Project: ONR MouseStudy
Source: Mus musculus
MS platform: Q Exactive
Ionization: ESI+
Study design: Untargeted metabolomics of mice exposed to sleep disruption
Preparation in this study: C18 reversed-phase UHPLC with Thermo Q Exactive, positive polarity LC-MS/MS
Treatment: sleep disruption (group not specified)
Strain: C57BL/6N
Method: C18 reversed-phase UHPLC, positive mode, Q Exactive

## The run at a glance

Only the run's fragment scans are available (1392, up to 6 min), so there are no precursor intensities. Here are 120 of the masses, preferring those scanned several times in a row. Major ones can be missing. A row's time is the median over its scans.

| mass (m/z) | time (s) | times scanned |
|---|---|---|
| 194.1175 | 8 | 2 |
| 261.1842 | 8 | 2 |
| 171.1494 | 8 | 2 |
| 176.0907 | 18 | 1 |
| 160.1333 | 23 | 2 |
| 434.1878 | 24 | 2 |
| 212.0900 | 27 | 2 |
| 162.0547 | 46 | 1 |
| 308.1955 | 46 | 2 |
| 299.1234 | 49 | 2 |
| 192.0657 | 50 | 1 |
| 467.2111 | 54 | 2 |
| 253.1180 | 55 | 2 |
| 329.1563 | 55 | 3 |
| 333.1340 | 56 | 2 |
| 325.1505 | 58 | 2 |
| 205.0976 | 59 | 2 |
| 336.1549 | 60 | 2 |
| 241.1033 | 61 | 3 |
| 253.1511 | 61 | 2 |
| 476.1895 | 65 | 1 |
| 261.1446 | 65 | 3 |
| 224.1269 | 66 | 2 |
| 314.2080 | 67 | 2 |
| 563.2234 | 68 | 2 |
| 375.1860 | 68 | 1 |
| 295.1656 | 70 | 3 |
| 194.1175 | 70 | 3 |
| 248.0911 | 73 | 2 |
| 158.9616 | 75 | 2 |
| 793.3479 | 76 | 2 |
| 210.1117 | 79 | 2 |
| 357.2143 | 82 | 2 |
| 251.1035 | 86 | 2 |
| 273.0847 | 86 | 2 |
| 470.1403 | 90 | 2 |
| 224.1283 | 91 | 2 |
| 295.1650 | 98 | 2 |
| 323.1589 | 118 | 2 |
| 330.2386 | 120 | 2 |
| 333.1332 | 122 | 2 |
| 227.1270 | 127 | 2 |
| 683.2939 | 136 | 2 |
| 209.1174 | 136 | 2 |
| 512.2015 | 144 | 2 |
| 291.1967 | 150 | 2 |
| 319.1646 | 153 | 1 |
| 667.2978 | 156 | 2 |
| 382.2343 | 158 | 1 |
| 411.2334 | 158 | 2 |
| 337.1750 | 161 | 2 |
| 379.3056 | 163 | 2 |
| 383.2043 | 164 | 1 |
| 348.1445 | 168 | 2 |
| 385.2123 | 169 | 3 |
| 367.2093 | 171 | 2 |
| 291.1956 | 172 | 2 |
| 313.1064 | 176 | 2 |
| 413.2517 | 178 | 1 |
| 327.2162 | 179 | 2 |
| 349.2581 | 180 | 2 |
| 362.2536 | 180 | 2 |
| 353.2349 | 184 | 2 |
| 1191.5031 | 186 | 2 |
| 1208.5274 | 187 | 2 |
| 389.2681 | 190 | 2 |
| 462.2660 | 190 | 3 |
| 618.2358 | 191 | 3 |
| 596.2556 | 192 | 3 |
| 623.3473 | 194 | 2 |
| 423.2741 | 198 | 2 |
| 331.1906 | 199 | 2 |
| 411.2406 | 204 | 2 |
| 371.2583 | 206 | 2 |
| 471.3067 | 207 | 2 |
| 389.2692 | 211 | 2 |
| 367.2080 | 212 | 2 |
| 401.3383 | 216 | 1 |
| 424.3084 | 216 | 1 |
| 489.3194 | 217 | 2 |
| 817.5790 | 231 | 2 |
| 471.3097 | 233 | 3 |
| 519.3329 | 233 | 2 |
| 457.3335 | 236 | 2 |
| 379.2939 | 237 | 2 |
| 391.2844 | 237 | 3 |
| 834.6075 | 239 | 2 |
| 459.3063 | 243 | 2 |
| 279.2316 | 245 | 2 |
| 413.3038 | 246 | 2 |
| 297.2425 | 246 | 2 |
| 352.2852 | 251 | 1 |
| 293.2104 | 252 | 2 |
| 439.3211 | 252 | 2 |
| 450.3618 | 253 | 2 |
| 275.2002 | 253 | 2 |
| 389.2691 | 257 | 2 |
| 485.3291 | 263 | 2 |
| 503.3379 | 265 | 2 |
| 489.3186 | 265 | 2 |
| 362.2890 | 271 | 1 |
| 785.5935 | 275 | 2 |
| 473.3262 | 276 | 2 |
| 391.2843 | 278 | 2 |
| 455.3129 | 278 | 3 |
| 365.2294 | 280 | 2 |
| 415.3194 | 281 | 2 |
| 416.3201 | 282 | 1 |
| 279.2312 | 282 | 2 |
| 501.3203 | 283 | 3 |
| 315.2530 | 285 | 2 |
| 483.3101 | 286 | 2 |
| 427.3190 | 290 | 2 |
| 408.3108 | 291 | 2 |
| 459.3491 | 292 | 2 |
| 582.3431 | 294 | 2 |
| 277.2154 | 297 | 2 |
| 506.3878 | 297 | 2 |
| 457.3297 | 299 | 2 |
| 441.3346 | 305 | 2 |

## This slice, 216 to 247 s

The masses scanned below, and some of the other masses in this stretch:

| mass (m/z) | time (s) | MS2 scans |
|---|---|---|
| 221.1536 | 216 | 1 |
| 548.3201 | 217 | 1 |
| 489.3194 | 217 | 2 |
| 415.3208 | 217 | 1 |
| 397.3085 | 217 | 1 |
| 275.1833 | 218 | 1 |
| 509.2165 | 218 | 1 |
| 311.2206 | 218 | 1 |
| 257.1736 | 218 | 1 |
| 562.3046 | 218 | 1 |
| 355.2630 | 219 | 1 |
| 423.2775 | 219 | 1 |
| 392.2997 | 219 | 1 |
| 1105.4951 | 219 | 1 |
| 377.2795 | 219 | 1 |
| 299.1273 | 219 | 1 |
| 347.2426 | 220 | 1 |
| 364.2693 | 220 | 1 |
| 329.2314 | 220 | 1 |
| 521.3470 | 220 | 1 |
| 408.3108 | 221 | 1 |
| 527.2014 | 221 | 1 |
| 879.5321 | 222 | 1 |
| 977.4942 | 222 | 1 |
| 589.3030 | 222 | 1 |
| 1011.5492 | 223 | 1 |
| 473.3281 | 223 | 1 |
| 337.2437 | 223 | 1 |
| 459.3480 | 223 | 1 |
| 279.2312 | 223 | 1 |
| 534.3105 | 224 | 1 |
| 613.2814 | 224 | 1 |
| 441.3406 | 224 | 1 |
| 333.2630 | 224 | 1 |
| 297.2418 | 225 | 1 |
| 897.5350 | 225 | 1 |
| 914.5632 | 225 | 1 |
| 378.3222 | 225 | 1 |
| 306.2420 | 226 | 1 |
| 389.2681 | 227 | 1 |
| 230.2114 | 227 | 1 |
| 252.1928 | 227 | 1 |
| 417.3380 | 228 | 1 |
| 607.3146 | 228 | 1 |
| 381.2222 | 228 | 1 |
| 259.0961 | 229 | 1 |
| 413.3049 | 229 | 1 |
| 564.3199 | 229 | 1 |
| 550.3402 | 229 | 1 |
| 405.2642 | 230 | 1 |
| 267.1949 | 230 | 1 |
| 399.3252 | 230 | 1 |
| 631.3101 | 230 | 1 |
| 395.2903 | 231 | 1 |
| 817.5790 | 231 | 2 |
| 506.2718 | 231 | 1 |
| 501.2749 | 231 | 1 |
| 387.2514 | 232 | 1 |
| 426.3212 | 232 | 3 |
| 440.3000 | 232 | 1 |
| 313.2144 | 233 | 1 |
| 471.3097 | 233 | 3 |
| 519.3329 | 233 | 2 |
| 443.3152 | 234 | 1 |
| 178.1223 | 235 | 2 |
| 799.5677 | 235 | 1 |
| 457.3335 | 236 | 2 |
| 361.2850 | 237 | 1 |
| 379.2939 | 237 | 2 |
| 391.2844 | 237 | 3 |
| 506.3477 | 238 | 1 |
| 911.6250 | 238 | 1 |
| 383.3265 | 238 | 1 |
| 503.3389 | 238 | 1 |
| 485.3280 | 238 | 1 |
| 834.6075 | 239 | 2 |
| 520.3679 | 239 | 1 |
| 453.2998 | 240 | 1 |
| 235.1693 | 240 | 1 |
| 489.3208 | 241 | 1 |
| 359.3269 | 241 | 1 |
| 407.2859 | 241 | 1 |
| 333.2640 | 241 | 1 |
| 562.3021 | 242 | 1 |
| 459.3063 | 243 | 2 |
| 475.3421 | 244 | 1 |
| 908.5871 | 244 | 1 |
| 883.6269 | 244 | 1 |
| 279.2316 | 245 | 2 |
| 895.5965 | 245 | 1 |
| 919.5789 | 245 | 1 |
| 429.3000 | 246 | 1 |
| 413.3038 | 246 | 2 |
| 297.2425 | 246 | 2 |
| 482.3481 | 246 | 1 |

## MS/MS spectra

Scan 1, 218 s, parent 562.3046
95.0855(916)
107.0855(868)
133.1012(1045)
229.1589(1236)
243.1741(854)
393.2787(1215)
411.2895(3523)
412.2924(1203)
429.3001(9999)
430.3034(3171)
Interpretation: Likely formula C27H44O9S ([M+NH4]+, ion C27H48NO9S+). (p = 0.75). Class: Steroids and steroid derivatives.
Fragment ions:
  95.0855 = C7H11+
  107.0855 = C8H11+
  229.1589 = C16H21O+
  243.1741 = C17H23O+
  429.3001 = C24H45O4S+

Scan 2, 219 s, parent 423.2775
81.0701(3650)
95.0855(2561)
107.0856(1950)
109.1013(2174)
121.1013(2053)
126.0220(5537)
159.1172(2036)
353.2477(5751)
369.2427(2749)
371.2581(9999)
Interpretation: Ion formula probably C24H39O6+. A better scan would help confirm this. (p = 0.56).
Fragment ions:
  81.0701 = C6H9+
  95.0855 = C7H11+
  107.0856 = C8H11+
  109.1013 = C8H13+
  159.1172 = C12H15+
  369.2427 = C24H33O3+ loss of 3 H2O

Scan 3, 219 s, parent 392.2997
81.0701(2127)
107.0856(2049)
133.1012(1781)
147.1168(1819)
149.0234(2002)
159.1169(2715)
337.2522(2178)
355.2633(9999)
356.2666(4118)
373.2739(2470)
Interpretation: Ion formula probably C20H42NO6+. This ion alone may not settle the call. (p = 0.71).
Fragment ions:
  81.0701 = C6H9+
  107.0856 = C8H11+
  159.1169 = C12H15+

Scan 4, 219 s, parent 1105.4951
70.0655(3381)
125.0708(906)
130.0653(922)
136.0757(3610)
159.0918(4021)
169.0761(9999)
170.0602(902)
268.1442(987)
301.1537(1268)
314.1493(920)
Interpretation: Fragments with one fitting formula: 130.0653 C9H8N+, 70.0655 C4H8N+. Often a marker: 70.0655 (proline immonium); isomers are possible. No formula scored well. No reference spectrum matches.

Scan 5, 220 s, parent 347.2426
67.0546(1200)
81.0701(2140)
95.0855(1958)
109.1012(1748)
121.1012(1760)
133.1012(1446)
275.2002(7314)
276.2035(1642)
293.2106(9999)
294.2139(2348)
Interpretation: Likely formula C18H34O6 ([M+H]+, ion C18H35O6+). (p = 1.00). Class: Fatty Acyls.
Fragment ions:
  67.0546 = C5H7+
  81.0701 = C6H9+
  95.0855 = C7H11+
  109.1012 = C8H13+
  275.2002 = C18H27O2+
  293.2106 = C18H29O3+ loss of 3 H2O

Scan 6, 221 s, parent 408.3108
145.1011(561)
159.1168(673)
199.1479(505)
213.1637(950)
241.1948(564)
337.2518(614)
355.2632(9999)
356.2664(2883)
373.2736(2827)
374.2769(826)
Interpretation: Tentatively 7alpha-hydroxy-3-oxo-5beta-cholan-24-oate, CC(CCC(=O)O)C1CCC2C3C(O)CC4CC(=O)CCC4(C)C3CCC12C or a related isomer (C24H38O4, [M+NH4]+). (p = 0.69). Class: Steroids and steroid derivatives.
Fragment ions:
  159.1168 = C12H15+
  199.1479 = C15H19+
  213.1637 = C16H21+
  337.2518 = C24H33O+
  355.2632 = C24H35O2+ loss of 2 H2O + NH3
  373.2736 = C24H37O3+ loss of H2O + NH3

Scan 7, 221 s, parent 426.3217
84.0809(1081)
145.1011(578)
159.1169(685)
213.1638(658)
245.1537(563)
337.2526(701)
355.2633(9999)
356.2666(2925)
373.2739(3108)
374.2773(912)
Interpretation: Composition C24H44NO5+; not identified further. (p = 1.00). Class: Steroids and steroid derivatives.
Fragment ions:
  159.1169 = C12H15+
  213.1638 = C16H21+
  337.2526 = C24H33O+
  355.2633 = C24H35O2+
  373.2739 = C24H37O3+ loss of 2 H2O + NH3

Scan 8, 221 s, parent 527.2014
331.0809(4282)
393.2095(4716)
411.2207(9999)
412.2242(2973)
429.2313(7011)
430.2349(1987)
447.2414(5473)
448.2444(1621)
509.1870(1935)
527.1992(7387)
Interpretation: No formula scored well. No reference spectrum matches.

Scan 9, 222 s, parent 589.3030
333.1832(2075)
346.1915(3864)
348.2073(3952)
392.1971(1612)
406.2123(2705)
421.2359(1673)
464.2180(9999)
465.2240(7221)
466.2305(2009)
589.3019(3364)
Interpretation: Likely formula C33H40N4O6 ([M+H]+, ion C33H41N4O6+). (p = 0.83). Class: Tetrapyrroles and derivatives.
Fragment ions:
  346.1915 = C22H24N3O+
  348.2073 = C22H26N3O+
  392.1971 = C23H26N3O3+
  406.2123 = C24H28N3O3+
  464.2180 = C26H30N3O5+
  465.2240 = C28H33O6+
  466.2305 = C26H32N3O5+
  589.3019 = C33H41N4O6+ (precursor)
Structure candidates for C33H40N4O6 [M+H]+, most likely first:
  CC=C1C(=CC2=NC(=Cc3[nH]c(CC4NC(=O)C(CC)=C4C)c(C)c3CCC(=O)O)C(CCC(=O)O)=C2C)NC(=O)C1C (in silico) (0.10)
  other (0.90)

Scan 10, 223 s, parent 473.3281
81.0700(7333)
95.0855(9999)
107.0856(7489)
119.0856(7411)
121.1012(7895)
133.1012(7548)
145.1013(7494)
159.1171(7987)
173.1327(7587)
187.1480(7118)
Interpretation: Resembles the [M+H-H2O]+ spectrum of Asiatic Acid (CC1CCC2(C(=O)O)CCC3(C)C(=CCC4C5(C)CC(O)C(O)C(C)(CO)C5CCC43C)C2C1C, m/z 471.3469); the precursor differs by +O -CH2. That gives C29H45O5+. The scaffold is a hypothesis.
Fragment ions:
  81.0700 = C6H9+
  95.0855 = C7H11+
  107.0856 = C8H11+
  119.0856 = C9H11+
  159.1171 = C12H15+
  173.1327 = C13H17+
  187.1480 = C14H19+

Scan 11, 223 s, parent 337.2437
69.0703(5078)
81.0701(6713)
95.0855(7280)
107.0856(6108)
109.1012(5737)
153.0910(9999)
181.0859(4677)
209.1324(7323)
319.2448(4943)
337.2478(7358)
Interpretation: Fragments with one fitting formula: 109.1012 C8H13+, 107.0856 C8H11+, 95.0855 C7H11+, 81.0701 C6H9+, 69.0703 C5H9+. No formula scored well. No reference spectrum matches.

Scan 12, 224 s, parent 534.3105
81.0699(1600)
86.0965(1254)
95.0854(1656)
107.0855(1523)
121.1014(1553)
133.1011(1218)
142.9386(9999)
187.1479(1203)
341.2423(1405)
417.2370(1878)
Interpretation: Fragments with one fitting formula: 107.0855 C8H11+, 95.0854 C7H11+, 86.0965 C5H12N+, 81.0699 C6H9+. No formula scored well. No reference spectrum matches.

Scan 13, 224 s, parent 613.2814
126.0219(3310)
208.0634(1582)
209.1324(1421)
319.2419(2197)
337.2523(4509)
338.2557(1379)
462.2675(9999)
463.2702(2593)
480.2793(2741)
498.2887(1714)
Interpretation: Tentatively 3-Sulfocholyltaurine, CC(CCC(=O)NCCS(=O)(=O)O)C1CCC2C3C(O)CC4CC(OS(=O)(=O)O)CCC4(C)C3CC(O)C12C or a related isomer (C26H45NO10S2, [M+NH4]+). (p = 0.52). Class: Steroids and steroid derivatives.
Fragment ions:
  126.0219 = C2H8NO3S+
  208.0634 = C7H14NO4S+
  498.2887 = C23H48NO6S2+
Structure candidates for C26H45NO10S2 [M+NH4]+, most likely first:
  3-Sulfocholyltaurine, CC(CCC(=O)NCCS(=O)(=O)O)C1CCC2C3C(O)CC4CC(OS(=O)(=O)O)CCC4(C)C3CC(O)C12C (0.28)
  CC(CCC(=O)NCCS(=O)(=O)O)C1CCC2C3C(OS(=O)(=O)O)CC4CC(O)CCC4(C)C3CC(O)C12C (0.14)
  CC(CCC(=O)NCCS(=O)(=O)O)C1CCC2C3C(O)CC4CC(O)CCC4(C)C3CC(OS(=O)(=O)O)C12C (in silico) (0.03)
  other (0.55)

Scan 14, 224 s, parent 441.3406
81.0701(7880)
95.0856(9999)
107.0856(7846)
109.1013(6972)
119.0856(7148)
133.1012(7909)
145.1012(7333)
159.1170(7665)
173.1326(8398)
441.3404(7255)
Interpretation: Fragments with one fitting formula: 173.1326 C13H17+, 159.1170 C12H15+, 119.0856 C9H11+, 109.1013 C8H13+, 107.0856 C8H11+, 95.0856 C7H11+, 81.0701 C6H9+. Candidate ion formulas, none certain: C26H49O3S+, score 0.24. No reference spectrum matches.

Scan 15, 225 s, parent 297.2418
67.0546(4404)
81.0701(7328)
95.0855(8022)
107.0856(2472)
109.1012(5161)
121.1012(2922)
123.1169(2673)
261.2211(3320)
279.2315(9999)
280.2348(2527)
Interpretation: A weak lead: FA 18:1;O2, C18H34O4, [M+H-H2O]+. (p = 0.55).
Fragment ions:
  67.0546 = C5H7+
  81.0701 = C6H9+
  95.0855 = C7H11+
  107.0856 = C8H11+
  109.1012 = C8H13+
  123.1169 = C9H15+
  261.2211 = C18H29O+ loss of 2 H2O
  279.2315 = C18H31O2+ loss of H2O

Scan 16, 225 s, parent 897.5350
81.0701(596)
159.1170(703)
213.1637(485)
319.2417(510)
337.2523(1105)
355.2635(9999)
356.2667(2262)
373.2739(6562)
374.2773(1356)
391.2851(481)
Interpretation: Fragments with one fitting formula: 159.1170 C12H15+, 81.0701 C6H9+. No formula scored well. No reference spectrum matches.

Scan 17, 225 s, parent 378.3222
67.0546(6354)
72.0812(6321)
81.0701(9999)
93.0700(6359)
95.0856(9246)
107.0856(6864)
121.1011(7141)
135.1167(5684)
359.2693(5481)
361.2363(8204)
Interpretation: Fragments with one fitting formula: 135.1167 C10H15+, 107.0856 C8H11+, 95.0856 C7H11+, 93.0700 C7H9+, 81.0701 C6H9+, 72.0812 C4H10N+, 67.0546 C5H7+. No formula scored well. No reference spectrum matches.

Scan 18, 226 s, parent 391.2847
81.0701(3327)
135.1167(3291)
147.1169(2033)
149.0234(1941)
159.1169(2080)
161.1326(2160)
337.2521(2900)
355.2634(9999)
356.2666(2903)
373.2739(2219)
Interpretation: Composition C24H39O4+; not identified further. (p = 1.00). Class: Steroids and steroid derivatives.
Fragment ions:
  81.0701 = C6H9+
  135.1167 = C10H15+
  149.0234 = C8H5O3+
  159.1169 = C12H15+
  161.1326 = C12H17+
  337.2521 = C24H33O+ loss of 3 H2O
  355.2634 = C24H35O2+ loss of 2 H2O
  373.2739 = C24H37O3+ loss of H2O

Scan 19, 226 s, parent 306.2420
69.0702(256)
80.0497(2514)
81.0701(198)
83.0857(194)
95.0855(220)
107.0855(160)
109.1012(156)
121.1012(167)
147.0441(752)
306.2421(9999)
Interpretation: Composition C19H32NO2+; not identified further. (p = 0.98).
Fragment ions:
  69.0702 = C5H9+
  80.0497 = C5H6N+
  81.0701 = C6H9+
  83.0857 = C6H11+
  95.0855 = C7H11+
  107.0855 = C8H11+
  109.1012 = C8H13+
  147.0441 = C9H7O2+
  306.2421 = C19H32NO2+ (precursor)

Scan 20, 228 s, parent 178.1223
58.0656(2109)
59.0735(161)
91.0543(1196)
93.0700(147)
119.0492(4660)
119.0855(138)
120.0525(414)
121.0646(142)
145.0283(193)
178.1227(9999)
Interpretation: Composition C11H16NO+; not identified further. (p = 1.00).
Fragment ions:
  58.0656 = C3H8N+
  91.0543 = C7H7+ loss of C4H9NO
  119.0492 = C8H7O+ loss of C3H9N
  178.1227 = C11H16NO+ (precursor)
Structure candidates for C11H16NO [M]+, most likely first:
  (3-formylphenyl)methyl-trimethylazanium, C[N+](C)(C)Cc1cccc(C=O)c1 (0.34)
  (2-formylphenyl)methyl-trimethylazanium, C[N+](C)(C)Cc1ccccc1C=O (0.27)
  trimethyl(phenacyl)azanium, C[N+](C)(C)CC(=O)c1ccccc1 (0.16)
  (4-formylphenyl)methyl-trimethylazanium, C[N+](C)(C)Cc1ccc(C=O)cc1 (0.04)
  other (0.19)

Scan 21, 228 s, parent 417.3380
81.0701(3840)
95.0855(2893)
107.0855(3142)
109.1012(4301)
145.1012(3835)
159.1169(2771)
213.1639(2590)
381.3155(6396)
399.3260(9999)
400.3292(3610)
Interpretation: Composition C27H45O3+; not identified further. (p = 1.00). Class: Steroids and steroid derivatives.
Fragment ions:
  81.0701 = C6H9+
  95.0855 = C7H11+
  107.0855 = C8H11+
  109.1012 = C8H13+
  159.1169 = C12H15+
  213.1639 = C16H21+
  381.3155 = C27H41O+ loss of 2 H2O
  399.3260 = C27H43O2+ loss of H2O

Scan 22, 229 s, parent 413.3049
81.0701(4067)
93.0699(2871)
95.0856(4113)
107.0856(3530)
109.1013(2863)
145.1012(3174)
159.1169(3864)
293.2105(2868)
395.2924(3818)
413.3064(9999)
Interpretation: Neutral losses: H2O to 395.2924. Fragments with one fitting formula: 159.1169 C12H15+, 109.1013 C8H13+, 107.0856 C8H11+, 95.0856 C7H11+, 93.0699 C7H9+, 81.0701 C6H9+. No formula scored well. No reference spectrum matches.

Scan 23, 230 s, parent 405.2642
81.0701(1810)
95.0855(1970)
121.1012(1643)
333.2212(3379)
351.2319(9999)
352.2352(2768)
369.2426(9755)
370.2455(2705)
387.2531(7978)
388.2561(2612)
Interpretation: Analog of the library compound (CC(CCC(=O)O)C1CCC2C3C(=O)C(O)C4CC(O)CCC4(C)C3CCC12C); mass difference -2.0157, -H2. Ion C24H37O5+, neutral C24H36O5. The formula is firmer than the structure.
Fragment ions:
  81.0701 = C6H9+
  95.0855 = C7H11+
  333.2212 = C24H29O+
  351.2319 = C24H31O2+ loss of 3 H2O
  369.2426 = C24H33O3+ loss of 2 H2O
  387.2531 = C24H35O4+ loss of H2O

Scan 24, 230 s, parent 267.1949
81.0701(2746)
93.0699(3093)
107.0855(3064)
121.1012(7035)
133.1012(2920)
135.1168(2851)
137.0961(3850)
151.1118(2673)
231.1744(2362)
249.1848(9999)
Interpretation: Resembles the [M+H-2H2O]+ spectrum of FA 18:2;O3 (m/z 293.2111); the precursor differs by -C2H2. Ion formula C16H27O3+. The formula is firmer than the structure.
Fragment ions:
  81.0701 = C6H9+
  93.0699 = C7H9+
  107.0855 = C8H11+
  135.1168 = C10H15+
  137.0961 = C9H13O+
  151.1118 = C10H15O+
  231.1744 = C16H23O+ loss of 2 H2O
  249.1848 = C16H25O2+ loss of H2O

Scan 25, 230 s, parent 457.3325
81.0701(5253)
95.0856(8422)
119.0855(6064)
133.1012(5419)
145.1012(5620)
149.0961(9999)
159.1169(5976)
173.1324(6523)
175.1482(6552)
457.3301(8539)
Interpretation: Level 3: related to the [M+H]+ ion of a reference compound, CC(C(O)C=CC(C)(C)O)C1CCC2(C)C3C(=O)C=C4C(CCC(O)C4(C)C)C3(C)CCC12C, with -CH4 (-16.0313 Da). Likely C29H44O4, observed as [M+H]+. The formula is firmer than the structure.
Fragment ions:
  81.0701 = C6H9+
  95.0856 = C7H11+
  119.0855 = C9H11+
  149.0961 = C10H13O+
  159.1169 = C12H15+
  173.1324 = C13H17+
  175.1482 = C13H19+
  457.3301 = C29H45O4+ (precursor)

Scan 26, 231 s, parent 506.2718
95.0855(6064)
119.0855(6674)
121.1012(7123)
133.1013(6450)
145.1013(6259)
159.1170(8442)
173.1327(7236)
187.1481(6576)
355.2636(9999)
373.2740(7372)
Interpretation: Fragments with one fitting formula: 173.1327 C13H17+, 159.1170 C12H15+, 119.0855 C9H11+, 95.0855 C7H11+. Candidate ion formulas, none certain: C27H40NO8+, score 0.15. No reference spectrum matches.

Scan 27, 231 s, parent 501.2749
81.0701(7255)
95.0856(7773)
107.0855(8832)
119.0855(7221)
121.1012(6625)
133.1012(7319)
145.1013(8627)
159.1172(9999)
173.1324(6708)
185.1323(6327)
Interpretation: Fragments with one fitting formula: 173.1324 C13H17+, 159.1172 C12H15+, 119.0855 C9H11+, 107.0855 C8H11+, 95.0856 C7H11+, 81.0701 C6H9+. Candidate ion formulas, none certain: C29H42O5P+, score 0.10; C31H37N2O4+, score 0.10. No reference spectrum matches.

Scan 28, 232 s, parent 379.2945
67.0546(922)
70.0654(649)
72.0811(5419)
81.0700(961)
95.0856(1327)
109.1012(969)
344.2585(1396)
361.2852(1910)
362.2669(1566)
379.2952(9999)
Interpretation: Likely formula C22H38N2O3 ([M+H]+, ion C22H39N2O3+). (p = 0.84).
Fragment ions:
  67.0546 = C5H7+
  70.0654 = C4H8N+
  72.0811 = C4H10N+
  81.0700 = C6H9+
  95.0856 = C7H11+
  109.1012 = C8H13+
  344.2585 = C22H34NO2+ loss of H2O + NH3
  361.2852 = C22H37N2O2+ loss of H2O
  362.2669 = C22H36NO3+ loss of NH3
  379.2952 = C22H39N2O3+ (precursor)

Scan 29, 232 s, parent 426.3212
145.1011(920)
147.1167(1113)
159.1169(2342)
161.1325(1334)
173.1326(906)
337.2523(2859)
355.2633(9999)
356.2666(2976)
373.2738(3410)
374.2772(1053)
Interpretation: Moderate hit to cholic acid, CC(CCC(=O)O)C1CCC2C3C(O)CC4CC(O)CCC4(C)C3CC(O)C12C; C24H40O5 as [M+NH4]+. The formula is firmer than the structure. Belongs to Lipids and lipid-like molecules > Steroids and steroid derivatives.
Fragment ions:
  159.1169 = C12H15+
  161.1325 = C12H17+
  173.1326 = C13H17+
  337.2523 = C24H33O+
  355.2633 = C24H35O2+
  373.2738 = C24H37O3+ loss of 2 H2O + NH3

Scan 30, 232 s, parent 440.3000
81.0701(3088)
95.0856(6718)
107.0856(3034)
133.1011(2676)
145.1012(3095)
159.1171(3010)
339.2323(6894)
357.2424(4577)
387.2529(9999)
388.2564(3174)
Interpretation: Ion formula probably C24H42NO6+. (p = 0.53).
Fragment ions:
  81.0701 = C6H9+
  95.0856 = C7H11+
  107.0856 = C8H11+
  159.1171 = C12H15+
  339.2323 = C23H31O2+
  357.2424 = C23H33O3+
  387.2529 = C24H35O4+ loss of 2 H2O + NH3

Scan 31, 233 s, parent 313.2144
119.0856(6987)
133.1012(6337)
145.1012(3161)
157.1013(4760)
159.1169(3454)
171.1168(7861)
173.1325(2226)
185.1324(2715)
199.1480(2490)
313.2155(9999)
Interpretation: Ion formula probably C21H29O2+. (p = 0.81).
Fragment ions:
  119.0856 = C9H11+
  157.1013 = C12H13+
  159.1169 = C12H15+
  171.1168 = C13H15+
  173.1325 = C13H17+
  185.1324 = C14H17+
  199.1480 = C15H19+
  313.2155 = C21H29O2+ (precursor)

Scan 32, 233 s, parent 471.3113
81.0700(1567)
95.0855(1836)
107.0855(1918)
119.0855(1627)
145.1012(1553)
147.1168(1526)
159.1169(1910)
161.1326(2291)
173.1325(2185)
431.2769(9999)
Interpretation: Ion formula probably C29H43O5+. (p = 0.63).
Fragment ions:
  81.0700 = C6H9+
  95.0855 = C7H11+
  107.0855 = C8H11+
  119.0855 = C9H11+
  159.1169 = C12H15+
  161.1326 = C12H17+
  173.1325 = C13H17+
  431.2769 = C26H39O5+ loss of C3H4

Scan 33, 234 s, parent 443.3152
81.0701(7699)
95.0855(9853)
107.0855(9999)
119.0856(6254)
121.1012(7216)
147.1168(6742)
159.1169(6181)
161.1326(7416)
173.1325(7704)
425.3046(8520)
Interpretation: Composition C28H43O4+; not identified further. (p = 1.00).
Fragment ions:
  81.0701 = C6H9+
  95.0855 = C7H11+
  107.0855 = C8H11+
  119.0856 = C9H11+
  159.1169 = C12H15+
  161.1326 = C12H17+
  173.1325 = C13H17+
  425.3046 = C28H41O3+ loss of H2O

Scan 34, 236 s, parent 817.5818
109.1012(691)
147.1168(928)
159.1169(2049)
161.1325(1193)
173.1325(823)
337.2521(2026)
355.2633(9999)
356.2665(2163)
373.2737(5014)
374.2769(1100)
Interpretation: Appears at about the same time as scan 29, and the two masses fit one molecule, C24H40O5, as [M+NH4]+ there and [2M+H]+ here. That would make the ion C48H81O10+.
Fragment ions:
  109.1012 = C8H13+
  159.1169 = C12H15+
  161.1325 = C12H17+
  173.1325 = C13H17+
  337.2521 = C24H33O+
  355.2633 = C24H35O2+
  373.2737 = C24H37O3+

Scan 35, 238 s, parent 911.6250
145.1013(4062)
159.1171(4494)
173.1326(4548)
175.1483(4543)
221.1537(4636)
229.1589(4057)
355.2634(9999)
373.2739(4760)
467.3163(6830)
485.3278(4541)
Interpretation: Fragments with one fitting formula: 173.1326 C13H17+, 159.1171 C12H15+. No formula scored well. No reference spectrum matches.

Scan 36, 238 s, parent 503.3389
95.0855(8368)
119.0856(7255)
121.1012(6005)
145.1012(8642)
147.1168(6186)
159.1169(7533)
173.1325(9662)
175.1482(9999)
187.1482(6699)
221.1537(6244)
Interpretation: C30H46O6, [M+H]+: ilexgeninA or an isomer (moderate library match). CC1CCC2(C(=O)O)CCC3(C)C(=CCC4C5(C)CCC(O)C(C)(C(=O)O)C5CCC43C)C2C1(C)O. Belongs to Lipids and lipid-like molecules / Prenol lipids.
Fragment ions:
  95.0855 = C7H11+
  119.0856 = C9H11+
  159.1169 = C12H15+
  173.1325 = C13H17+
  175.1482 = C13H19+
  187.1482 = C14H19+
  221.1537 = C14H21O2+

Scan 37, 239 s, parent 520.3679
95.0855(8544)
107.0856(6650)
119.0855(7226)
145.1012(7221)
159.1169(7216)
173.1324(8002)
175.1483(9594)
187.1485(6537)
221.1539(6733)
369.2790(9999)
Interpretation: Elutes with scan 36, and the two masses fit one molecule, C30H46O6, as [M+H]+ there and [M+NH4]+ here. So this ion is probably C30H50NO6+.
Fragment ions:
  95.0855 = C7H11+
  107.0856 = C8H11+
  119.0855 = C9H11+
  159.1169 = C12H15+
  173.1324 = C13H17+
  175.1483 = C13H19+
  187.1485 = C14H19+
  221.1539 = C14H21O2+
  369.2790 = C25H37O2+

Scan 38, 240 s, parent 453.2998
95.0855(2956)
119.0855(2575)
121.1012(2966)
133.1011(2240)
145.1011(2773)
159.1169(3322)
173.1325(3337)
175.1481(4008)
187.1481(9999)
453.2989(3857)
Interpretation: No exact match. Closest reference: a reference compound, CC1(C(=O)O)CCC2(C)CCC3(C)C(=C2C1)CC(=O)C1C2(C)CCC(=O)C(C)(C)C2CCC13C ([M+H]+ 469.3312), shifted by -16.0313 (-CH4). Likely C29H40O4, observed as [M+H]+. The link is tentative.
Fragment ions:
  95.0855 = C7H11+
  119.0855 = C9H11+
  159.1169 = C12H15+
  173.1325 = C13H17+
  175.1481 = C13H19+
  187.1481 = C14H19+
  453.2989 = C29H41O4+ (precursor)

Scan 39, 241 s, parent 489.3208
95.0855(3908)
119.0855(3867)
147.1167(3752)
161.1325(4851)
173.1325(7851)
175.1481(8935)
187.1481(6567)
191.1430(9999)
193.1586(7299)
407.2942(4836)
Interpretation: Composition C29H45O6+; not identified further. (p = 0.99).
Fragment ions:
  95.0855 = C7H11+
  119.0855 = C9H11+
  161.1325 = C12H17+
  173.1325 = C13H17+
  175.1481 = C13H19+
  187.1481 = C14H19+
  191.1430 = C13H19O+
  193.1586 = C13H21O+
  407.2942 = C28H39O2+

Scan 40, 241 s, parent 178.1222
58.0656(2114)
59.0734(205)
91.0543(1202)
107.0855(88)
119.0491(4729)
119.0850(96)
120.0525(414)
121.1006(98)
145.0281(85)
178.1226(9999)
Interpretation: Composition C11H16NO+; not identified further. (p = 1.00). Class: Benzene and substituted derivatives.
Fragment ions:
  58.0656 = C3H8N+
  91.0543 = C7H7+ loss of C4H9NO
  119.0491 = C8H7O+ loss of C3H9N
  178.1226 = C11H16NO+ (precursor)
Structure candidates for C11H16NO [M]+, most likely first:
  (3-formylphenyl)methyl-trimethylazanium, C[N+](C)(C)Cc1cccc(C=O)c1 (0.34)
  (2-formylphenyl)methyl-trimethylazanium, C[N+](C)(C)Cc1ccccc1C=O (0.27)
  trimethyl(phenacyl)azanium, C[N+](C)(C)CC(=O)c1ccccc1 (0.16)
  (4-formylphenyl)methyl-trimethylazanium, C[N+](C)(C)Cc1ccc(C=O)cc1 (0.04)
  other (0.19)

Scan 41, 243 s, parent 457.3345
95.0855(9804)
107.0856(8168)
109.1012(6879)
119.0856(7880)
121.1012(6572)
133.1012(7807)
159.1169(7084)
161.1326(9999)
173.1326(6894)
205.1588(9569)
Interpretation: Composition C29H45O4+; not identified further. (p = 1.00).
Fragment ions:
  95.0855 = C7H11+
  107.0856 = C8H11+
  109.1012 = C8H13+
  119.0856 = C9H11+
  159.1169 = C12H15+
  161.1326 = C12H17+
  173.1326 = C13H17+
  205.1588 = C14H21O+

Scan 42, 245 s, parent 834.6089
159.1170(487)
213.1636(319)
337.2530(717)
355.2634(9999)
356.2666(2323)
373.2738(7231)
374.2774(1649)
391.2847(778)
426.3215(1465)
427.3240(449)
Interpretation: Ion formula probably C48H84NO10+. (p = 0.62).
Fragment ions:
  159.1170 = C12H15+
  337.2530 = C24H33O+
  355.2634 = C24H35O2+
  373.2738 = C24H37O3+
  391.2847 = C24H39O4+
  426.3215 = C24H44NO5+

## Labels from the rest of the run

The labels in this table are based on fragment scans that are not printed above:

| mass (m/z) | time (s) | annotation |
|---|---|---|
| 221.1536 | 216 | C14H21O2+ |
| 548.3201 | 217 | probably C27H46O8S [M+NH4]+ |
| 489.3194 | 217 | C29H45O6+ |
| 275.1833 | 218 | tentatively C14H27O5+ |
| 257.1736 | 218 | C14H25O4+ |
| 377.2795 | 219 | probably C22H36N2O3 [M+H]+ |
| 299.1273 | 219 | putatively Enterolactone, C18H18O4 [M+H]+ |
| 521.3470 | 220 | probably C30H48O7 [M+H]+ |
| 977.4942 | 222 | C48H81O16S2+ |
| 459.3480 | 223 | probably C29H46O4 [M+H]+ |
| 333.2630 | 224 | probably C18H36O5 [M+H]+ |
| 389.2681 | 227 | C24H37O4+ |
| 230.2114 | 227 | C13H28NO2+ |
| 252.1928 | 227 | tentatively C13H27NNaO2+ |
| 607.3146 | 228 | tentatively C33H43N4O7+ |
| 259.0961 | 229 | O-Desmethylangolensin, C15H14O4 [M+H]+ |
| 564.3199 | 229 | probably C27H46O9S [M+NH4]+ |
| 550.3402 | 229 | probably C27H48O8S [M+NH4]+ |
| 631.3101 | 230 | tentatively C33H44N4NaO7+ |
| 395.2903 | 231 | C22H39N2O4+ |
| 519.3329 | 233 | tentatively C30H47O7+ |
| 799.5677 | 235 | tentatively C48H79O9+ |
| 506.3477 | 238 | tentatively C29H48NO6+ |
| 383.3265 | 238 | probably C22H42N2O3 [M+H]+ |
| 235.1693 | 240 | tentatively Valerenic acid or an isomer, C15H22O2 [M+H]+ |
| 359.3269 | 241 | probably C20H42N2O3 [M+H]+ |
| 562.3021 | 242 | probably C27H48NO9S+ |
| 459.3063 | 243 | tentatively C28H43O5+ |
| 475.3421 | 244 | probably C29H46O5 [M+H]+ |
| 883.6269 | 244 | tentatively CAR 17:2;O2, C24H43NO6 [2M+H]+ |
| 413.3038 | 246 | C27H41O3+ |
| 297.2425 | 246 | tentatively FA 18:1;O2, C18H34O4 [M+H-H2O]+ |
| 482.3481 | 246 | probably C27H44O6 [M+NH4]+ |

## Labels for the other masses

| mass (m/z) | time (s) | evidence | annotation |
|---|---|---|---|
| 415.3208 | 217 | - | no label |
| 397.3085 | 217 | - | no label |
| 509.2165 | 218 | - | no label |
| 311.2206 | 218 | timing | probably [M+H-2H2O]+ of the molecule that gives 347.2426 (C18H34O6) |
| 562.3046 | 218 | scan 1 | probably C27H44O9S [M+NH4]+ |
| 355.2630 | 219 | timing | probably [M+H-2H2O]+ of the molecule that gives 408.3108 (tentatively 7alpha-hydroxy-3-oxo-5beta-cholan-24-oate or an isomer) |
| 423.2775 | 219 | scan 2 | tentatively C24H39O6+ |
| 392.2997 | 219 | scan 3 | tentatively C20H42NO6+ |
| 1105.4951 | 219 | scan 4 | no label |
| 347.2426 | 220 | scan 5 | probably C18H34O6 [M+H]+ |
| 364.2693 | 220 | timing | probably [M+NH4]+ of the molecule that gives 347.2426 (C18H34O6) |
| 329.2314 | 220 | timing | probably [M+H-H2O]+ of the molecule that gives 347.2426 (C18H34O6) |
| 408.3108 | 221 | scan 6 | tentatively 7alpha-hydroxy-3-oxo-5beta-cholan-24-oate or an isomer, C24H38O4 [M+NH4]+ |
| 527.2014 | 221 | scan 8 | no label |
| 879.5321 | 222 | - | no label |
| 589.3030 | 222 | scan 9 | probably C33H40N4O6 [M+H]+ |
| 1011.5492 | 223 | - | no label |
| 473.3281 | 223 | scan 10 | C29H45O5+ |
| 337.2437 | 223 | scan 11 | no label |
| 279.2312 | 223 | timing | probably [M+H-2H2O]+ of the molecule that gives 297.2418 (tentatively FA 18:1;O2) |
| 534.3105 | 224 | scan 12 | no label |
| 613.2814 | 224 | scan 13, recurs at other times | tentatively 3-Sulfocholyltaurine or an isomer, C26H45NO10S2 [M+NH4]+ (perhaps background, or a peak's tail) |
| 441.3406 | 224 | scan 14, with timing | probably [M+H-H2O]+ of the molecule that gives 459.3480 (C29H46O4) |
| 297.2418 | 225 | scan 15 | tentatively FA 18:1;O2, C18H34O4 [M+H-H2O]+ |
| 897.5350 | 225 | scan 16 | no label |
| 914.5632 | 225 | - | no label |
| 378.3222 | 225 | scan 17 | no label |
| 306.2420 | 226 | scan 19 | C19H32NO2+ |
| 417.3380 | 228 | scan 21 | C27H45O3+ |
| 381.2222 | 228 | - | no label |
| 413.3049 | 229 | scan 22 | no label |
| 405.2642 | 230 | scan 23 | C24H37O5+ |
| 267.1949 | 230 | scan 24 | C16H27O3+ |
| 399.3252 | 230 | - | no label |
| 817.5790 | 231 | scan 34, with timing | probably [2M+H]+ of the molecule that gives 426.3212 (tentatively cholic acid or an isomer) |
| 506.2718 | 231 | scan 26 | no label |
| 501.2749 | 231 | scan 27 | no label |
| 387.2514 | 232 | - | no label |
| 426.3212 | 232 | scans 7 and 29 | tentatively cholic acid or an isomer, C24H40O5 [M+NH4]+ |
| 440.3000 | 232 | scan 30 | tentatively C24H42NO6+ |
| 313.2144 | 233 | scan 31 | tentatively C21H29O2+ |
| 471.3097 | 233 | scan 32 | tentatively C29H43O5+ |
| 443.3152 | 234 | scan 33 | C28H43O4+ |
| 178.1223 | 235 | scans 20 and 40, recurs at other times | C11H16NO+ (perhaps background, or a peak's tail) |
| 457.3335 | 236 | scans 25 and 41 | probably C29H44O4 [M+H]+ |
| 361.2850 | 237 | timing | probably [M+H-H2O]+ of the molecule that gives 379.2939 (C22H38N2O3) |
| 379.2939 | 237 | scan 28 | probably C22H38N2O3 [M+H]+ |
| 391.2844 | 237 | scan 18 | C24H39O4+ |
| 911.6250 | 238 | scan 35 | no label |
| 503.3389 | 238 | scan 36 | tentatively ilexgeninA or an isomer, C30H46O6 [M+H]+ |
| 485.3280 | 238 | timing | probably [M+H-H2O]+ of the molecule that gives 503.3389 (tentatively ilexgeninA or an isomer) |
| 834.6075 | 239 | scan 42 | tentatively C48H84NO10+ |
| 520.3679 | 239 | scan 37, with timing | probably [M+NH4]+ of the molecule that gives 503.3389 (tentatively ilexgeninA or an isomer) |
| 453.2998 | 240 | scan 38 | probably C29H40O4 [M+H]+ |
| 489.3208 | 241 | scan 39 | C29H45O6+ |
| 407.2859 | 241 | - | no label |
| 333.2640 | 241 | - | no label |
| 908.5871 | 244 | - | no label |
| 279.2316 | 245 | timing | probably [M+H-2H2O]+ of the molecule that gives 297.2425 (tentatively FA 18:1;O2) |
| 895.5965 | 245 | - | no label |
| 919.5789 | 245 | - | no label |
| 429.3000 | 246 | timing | probably [M+H-2H2O]+ of the molecule that gives 482.3481 (C27H44O6) |

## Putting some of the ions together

- At 220 s, 4 masses probably come from one molecule, C18H34O6: 347.2426 [M+H]+, 364.2693 [M+NH4]+, 329.2314 [M+H-H2O]+ and 311.2206 [M+H-2H2O]+.
- At 221 s, 2 masses probably come from one molecule, tentatively 7alpha-hydroxy-3-oxo-5beta-cholan-24-oate or an isomer (C24H38O4): 408.3108 [M+NH4]+ and 355.2630 [M+H-2H2O]+.
- At 223 s, 2 masses probably come from one molecule, C29H46O4: 459.3480 [M+H]+ and 441.3406 [M+H-H2O]+.
- At 225 s, 2 masses probably come from one molecule, tentatively FA 18:1;O2 (C18H34O4): 297.2418 [M+H-H2O]+ and 279.2312 [M+H-2H2O]+.
- At 232 s, 2 masses probably come from one molecule, tentatively cholic acid or an isomer (C24H40O5): 426.3212 [M+NH4]+ and 817.5790 [2M+H]+.
- At 237 s, 2 masses probably come from one molecule, C22H38N2O3: 379.2939 [M+H]+ and 361.2850 [M+H-H2O]+.
- At 238 s, 3 masses probably come from one molecule, tentatively ilexgeninA or an isomer (C30H46O6): 503.3389 [M+H]+, 520.3679 [M+NH4]+ and 485.3280 [M+H-H2O]+.
- At 246 s, 2 masses probably come from one molecule, tentatively FA 18:1;O2 (C18H34O4): 297.2425 [M+H-H2O]+ and 279.2316 [M+H-2H2O]+.
- At 246 s, 2 masses probably come from one molecule, C27H44O6: 482.3481 [M+NH4]+ and 429.3000 [M+H-2H2O]+.